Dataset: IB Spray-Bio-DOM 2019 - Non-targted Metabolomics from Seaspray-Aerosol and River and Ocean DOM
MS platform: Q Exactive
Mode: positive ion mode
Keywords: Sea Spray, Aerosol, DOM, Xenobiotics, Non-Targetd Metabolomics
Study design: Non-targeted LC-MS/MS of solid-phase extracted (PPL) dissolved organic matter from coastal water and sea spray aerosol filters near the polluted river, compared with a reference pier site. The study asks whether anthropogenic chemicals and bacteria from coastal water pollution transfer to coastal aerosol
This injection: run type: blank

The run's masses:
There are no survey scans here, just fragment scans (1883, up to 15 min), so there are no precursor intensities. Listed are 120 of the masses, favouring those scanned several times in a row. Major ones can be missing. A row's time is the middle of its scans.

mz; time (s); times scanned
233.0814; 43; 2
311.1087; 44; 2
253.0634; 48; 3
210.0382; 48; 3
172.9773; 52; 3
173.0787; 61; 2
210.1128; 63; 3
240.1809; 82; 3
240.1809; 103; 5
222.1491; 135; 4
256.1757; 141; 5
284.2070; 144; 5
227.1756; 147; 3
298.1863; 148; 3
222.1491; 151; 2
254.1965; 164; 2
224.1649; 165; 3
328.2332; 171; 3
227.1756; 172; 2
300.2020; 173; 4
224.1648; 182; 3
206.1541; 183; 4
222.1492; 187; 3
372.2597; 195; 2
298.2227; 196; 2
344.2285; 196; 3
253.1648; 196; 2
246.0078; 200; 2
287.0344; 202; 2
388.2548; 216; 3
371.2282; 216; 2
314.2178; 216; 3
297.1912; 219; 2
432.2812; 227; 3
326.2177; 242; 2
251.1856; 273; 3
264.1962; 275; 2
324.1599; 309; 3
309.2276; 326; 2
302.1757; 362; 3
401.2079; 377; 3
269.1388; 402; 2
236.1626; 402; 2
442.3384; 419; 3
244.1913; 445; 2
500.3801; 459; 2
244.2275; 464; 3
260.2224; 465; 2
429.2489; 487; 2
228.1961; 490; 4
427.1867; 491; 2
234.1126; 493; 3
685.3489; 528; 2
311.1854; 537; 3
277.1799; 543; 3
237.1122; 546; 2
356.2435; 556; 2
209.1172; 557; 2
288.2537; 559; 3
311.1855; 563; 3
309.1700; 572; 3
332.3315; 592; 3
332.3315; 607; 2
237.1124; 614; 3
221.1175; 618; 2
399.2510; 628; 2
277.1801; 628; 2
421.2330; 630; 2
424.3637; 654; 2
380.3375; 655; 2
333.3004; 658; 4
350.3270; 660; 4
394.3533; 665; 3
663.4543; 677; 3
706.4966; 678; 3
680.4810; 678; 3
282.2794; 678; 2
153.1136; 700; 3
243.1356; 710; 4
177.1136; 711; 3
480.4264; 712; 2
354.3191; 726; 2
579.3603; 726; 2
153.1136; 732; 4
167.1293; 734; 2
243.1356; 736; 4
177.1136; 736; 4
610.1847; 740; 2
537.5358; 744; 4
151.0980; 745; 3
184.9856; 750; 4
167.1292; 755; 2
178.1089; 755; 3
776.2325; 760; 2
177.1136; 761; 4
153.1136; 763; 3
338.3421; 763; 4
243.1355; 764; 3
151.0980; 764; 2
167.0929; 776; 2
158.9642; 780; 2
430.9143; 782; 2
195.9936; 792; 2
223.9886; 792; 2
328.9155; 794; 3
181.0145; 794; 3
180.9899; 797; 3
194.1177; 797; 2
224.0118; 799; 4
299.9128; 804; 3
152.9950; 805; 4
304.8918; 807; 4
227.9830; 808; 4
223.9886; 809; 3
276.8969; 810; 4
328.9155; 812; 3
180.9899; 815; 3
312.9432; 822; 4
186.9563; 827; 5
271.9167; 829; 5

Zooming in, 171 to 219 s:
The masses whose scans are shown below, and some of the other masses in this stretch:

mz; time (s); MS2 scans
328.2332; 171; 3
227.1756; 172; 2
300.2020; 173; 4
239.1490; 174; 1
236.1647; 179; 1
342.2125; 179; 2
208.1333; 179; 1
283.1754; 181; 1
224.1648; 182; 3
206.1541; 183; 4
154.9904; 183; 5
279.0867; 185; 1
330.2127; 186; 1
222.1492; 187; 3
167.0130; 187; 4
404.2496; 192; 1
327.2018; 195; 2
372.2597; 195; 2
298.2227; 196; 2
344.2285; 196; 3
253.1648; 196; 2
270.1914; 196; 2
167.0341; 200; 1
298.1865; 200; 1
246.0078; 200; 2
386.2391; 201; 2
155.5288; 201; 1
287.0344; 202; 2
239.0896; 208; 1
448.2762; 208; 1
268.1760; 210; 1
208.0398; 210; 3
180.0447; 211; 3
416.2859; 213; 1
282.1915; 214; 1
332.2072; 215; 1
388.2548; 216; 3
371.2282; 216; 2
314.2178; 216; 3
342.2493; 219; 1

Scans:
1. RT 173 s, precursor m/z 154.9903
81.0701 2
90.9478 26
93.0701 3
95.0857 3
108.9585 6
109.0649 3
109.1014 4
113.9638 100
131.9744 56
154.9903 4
Likely iron adduct ion: FeC4H7N2O+. Confidence 0.92.

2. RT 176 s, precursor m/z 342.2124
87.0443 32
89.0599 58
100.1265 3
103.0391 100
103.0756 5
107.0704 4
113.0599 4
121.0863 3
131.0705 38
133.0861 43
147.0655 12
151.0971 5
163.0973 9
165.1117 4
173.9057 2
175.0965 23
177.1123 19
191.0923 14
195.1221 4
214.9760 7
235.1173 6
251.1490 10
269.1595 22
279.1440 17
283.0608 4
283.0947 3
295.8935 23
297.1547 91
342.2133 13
Tentatively CCOC(=O)COCCOCCOCCOCCOCCO or a related isomer (C14H28O8, [M+NH4]+). Confidence 0.51.
Possible structures for C14H28O8 [M+NH4]+ (probability): CCOC(=O)COCCOCCOCCOCCOCCO: 42%; not listed: 58%
Peak formulas, by exact mass: 87.0443 = C4H7O2+; 89.0599 = C4H9O2+; 103.0391 = C4H7O3+; 103.0756 = C5H11O2+; 131.0705 = C6H11O3+; 133.0861 = C6H13O3+; 147.0655 = C6H11O4+; 151.0971 = C6H15O4+; 163.0973 = C7H15O4+; 175.0965 = C8H15O4+; 177.1123 = C8H17O4+; 195.1221 = C8H19O5+; 251.1490 = C11H23O6+; 269.1595 = C11H25O7+; 279.1440 = C12H23O7+; 297.1547 = C12H25O8+; 342.2133 = C14H32NO8+ precursor

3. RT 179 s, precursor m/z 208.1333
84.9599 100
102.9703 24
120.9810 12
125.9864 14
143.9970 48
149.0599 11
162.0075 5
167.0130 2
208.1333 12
Best ion formula, uncertain: C12H18NO2+. Much of the strong signal is not assigned to this ion.

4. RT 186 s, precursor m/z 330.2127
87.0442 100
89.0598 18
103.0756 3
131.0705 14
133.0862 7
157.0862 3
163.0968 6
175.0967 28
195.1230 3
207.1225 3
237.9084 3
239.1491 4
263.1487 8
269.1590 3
Likely formula C13H28O8 ([M+NH4]+, ion C13H32NO8+). Confidence 0.81. Class: Organooxygen compounds.
Possible structures for C13H28O8 [M+NH4]+ (probability): OCCOCCOCCOCCOCCOCC(O)CO: 6%; COC(O)COCCOCCOCCOCCOCCO: 5%; not listed: 89%
Peak formulas, by exact mass: 87.0442 = C4H7O2+; 89.0598 = C4H9O2+; 131.0705 = C6H11O3+; 133.0862 = C6H13O3+; 163.0968 = C7H15O4+; 175.0967 = C8H15O4+; 263.1487 = C12H23O6+

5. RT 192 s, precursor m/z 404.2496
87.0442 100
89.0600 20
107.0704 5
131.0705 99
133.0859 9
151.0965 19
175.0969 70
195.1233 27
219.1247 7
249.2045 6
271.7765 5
Best ion formula, uncertain: C16H38NO10+. Confidence 0.64.
Peak formulas, by exact mass: 87.0442 = C4H7O2+; 89.0600 = C4H9O2+; 107.0704 = C4H11O3+; 131.0705 = C6H11O3+; 133.0859 = C6H13O3+; 151.0965 = C6H15O4+; 175.0969 = C8H15O4+; 195.1233 = C8H19O5+

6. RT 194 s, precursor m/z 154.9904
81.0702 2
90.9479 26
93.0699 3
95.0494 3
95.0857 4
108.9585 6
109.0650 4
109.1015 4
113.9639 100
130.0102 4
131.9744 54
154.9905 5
Likely iron adduct ion: FeC4H7N2O+. Confidence 0.92.

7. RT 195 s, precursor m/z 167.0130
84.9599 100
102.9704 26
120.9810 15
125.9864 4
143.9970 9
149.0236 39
Reads as inorganic or metal-containing ion. Confidence 0.80.

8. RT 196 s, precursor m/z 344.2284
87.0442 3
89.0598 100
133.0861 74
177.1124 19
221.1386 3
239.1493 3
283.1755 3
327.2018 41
Tentatively heptaethylene glycol, OCCOCCOCCOCCOCCOCCOCCO (C14H30O8, [M+NH4]+). Confidence 0.56. Class: Organooxygen compounds.
Possible structures for C14H30O8 [M+NH4]+ (probability): heptaethylene glycol, OCCOCCOCCOCCOCCOCCOCCO: 56%; not listed: 44%
Peak formulas, by exact mass: 89.0598 = C4H9O2+; 133.0861 = C6H13O3+; 177.1124 = C8H17O4+; 327.2018 = C14H31O8+

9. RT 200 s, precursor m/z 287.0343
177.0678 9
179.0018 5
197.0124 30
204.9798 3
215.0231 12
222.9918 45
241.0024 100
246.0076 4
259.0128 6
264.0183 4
Reads as metal adduct ion. Confidence 0.58.

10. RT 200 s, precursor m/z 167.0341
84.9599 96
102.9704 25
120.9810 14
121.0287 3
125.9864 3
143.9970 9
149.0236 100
Likely formula C8H6O4 ([M+H]+, ion C8H7O4+). Much of the strong signal is not assigned to this ion.

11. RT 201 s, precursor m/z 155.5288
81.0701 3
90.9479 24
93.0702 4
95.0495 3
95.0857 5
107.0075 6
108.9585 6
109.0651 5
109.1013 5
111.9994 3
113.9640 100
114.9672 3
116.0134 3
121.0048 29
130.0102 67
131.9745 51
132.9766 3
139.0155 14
Formula: undetermined. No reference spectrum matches.

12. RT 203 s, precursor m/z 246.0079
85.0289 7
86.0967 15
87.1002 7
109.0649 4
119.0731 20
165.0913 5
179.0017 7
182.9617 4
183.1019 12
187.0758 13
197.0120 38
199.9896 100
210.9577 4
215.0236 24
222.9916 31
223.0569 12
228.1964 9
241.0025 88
Low-mass fragments fit 85.0289 C4H5O2+. Formula: undetermined. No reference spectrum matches.

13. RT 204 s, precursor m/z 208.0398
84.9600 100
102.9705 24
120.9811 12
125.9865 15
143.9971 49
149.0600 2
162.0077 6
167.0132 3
Likely calcium adduct ion: CaC7H10N3O2+. Confidence 0.80.

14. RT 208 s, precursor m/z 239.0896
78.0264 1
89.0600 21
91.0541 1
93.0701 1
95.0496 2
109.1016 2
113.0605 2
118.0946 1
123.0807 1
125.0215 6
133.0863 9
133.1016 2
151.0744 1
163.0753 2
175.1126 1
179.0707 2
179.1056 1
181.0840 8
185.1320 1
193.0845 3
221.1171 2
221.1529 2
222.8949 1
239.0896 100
Likely formula C10H16O5 ([M+Na]+, ion C10H16NaO5+). This scan alone may not settle the call. Confidence 0.75.
Peak formulas, by exact mass: 89.0600 = C4H9O2+; 91.0541 = C7H7+; 93.0701 = C7H9+; 95.0496 = C6H7O+; 109.1016 = C8H13+; 113.0605 = C6H9O2+; 123.0807 = C8H11O+; 125.0215 = C4H6NaO3+; 133.0863 = C6H13O3+; 163.0753 = C10H11O2+; 179.0707 = C10H11O3+; 181.0840 = C8H14NaO3+; 193.0845 = C9H14NaO3+; 239.0896 = C10H16NaO5+ precursor

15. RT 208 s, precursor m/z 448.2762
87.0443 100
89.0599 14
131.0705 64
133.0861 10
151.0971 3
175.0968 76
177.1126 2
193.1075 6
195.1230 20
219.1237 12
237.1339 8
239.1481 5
Best ion formula, uncertain: C18H42NO11+. Confidence 0.58.
Peak formulas, by exact mass: 87.0443 = C4H7O2+; 89.0599 = C4H9O2+; 131.0705 = C6H11O3+; 133.0861 = C6H13O3+; 175.0968 = C8H15O4+; 193.1075 = C8H17O5+; 195.1230 = C8H19O5+; 219.1237 = C10H19O5+; 237.1339 = C10H21O6+

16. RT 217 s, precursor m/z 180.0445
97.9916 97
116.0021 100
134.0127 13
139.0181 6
Likely calcium adduct ion: CaC6H10N3O+. Confidence 0.90.

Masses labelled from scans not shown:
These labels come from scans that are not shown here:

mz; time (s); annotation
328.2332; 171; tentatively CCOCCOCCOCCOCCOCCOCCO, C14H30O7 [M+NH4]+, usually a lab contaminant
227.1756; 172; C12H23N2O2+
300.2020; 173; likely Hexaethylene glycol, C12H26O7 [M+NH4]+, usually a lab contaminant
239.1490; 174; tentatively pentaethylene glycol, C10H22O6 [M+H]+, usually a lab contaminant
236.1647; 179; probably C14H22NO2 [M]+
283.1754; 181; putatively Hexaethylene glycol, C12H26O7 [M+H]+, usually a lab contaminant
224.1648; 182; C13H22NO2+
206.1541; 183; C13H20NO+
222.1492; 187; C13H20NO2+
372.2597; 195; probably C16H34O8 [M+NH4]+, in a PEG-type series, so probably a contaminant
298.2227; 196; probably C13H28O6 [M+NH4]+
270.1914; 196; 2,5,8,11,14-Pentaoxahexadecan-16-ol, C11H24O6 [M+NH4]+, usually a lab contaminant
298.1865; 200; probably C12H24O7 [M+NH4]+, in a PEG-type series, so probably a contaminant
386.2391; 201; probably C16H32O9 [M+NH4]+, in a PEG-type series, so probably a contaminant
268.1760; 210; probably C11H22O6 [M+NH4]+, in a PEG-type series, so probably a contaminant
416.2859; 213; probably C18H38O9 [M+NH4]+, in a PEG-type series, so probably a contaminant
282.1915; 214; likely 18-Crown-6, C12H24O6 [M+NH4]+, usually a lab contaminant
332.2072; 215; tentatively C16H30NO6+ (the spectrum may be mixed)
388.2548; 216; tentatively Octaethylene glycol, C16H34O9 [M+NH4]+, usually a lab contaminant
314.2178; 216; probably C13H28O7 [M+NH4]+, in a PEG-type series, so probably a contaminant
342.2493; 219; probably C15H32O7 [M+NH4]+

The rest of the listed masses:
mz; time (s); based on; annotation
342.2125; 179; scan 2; tentatively CCOC(=O)COCCOCCOCCOCCOCCO or an isomer, C14H28O8 [M+NH4]+, usually a lab contaminant
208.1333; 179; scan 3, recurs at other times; tentatively C12H18NO2+ (the spectrum may be mixed) (perhaps background, or a peak's tail)
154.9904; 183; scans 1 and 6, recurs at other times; probably an iron adduct ion (perhaps background, or a peak's tail)
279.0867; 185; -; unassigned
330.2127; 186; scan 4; probably C13H28O8 [M+NH4]+
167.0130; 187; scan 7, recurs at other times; probably an inorganic or metal-containing ion (perhaps background, or a peak's tail)
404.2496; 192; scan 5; tentatively C16H38NO10+, in a PEG-type series, so probably a contaminant
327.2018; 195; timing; probably [M+H]+ of the molecule that gives 344.2285 (tentatively heptaethylene glycol), usually a lab contaminant
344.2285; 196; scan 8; tentatively heptaethylene glycol, C14H30O8 [M+NH4]+, usually a lab contaminant
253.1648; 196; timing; probably [M+H]+ of the molecule that gives 270.1914 (2,5,8,11,14-Pentaoxahexadecan-16-ol), usually a lab contaminant
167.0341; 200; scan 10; probably C8H6O4 [M+H]+ (the spectrum may be mixed)
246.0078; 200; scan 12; unassigned
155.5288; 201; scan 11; unassigned
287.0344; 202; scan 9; probably a metal adduct ion
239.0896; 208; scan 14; probably C10H16O5 [M+Na]+
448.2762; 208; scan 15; tentatively C18H42NO11+, in a PEG-type series, so probably a contaminant
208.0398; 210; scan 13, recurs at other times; probably a calcium adduct ion (perhaps background, or a peak's tail)
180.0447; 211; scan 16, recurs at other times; probably a calcium adduct ion (perhaps background, or a peak's tail)
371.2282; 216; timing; probably [M+H]+ of the molecule that gives 388.2548 (tentatively Octaethylene glycol), usually a lab contaminant

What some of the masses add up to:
- At 196 s, 2 masses probably come from one molecule, tentatively heptaethylene glycol (C14H30O8), usually a lab contaminant: 344.2285 [M+NH4]+ and 327.2018 [M+H]+.
- At 196 s, 2 masses probably come from one molecule, 2,5,8,11,14-Pentaoxahexadecan-16-ol (C11H24O6), usually a lab contaminant: 270.1914 [M+NH4]+ and 253.1648 [M+H]+.
- At 216 s, 2 masses probably come from one molecule, tentatively Octaethylene glycol (C16H34O9), usually a lab contaminant: 388.2548 [M+NH4]+ and 371.2282 [M+H]+.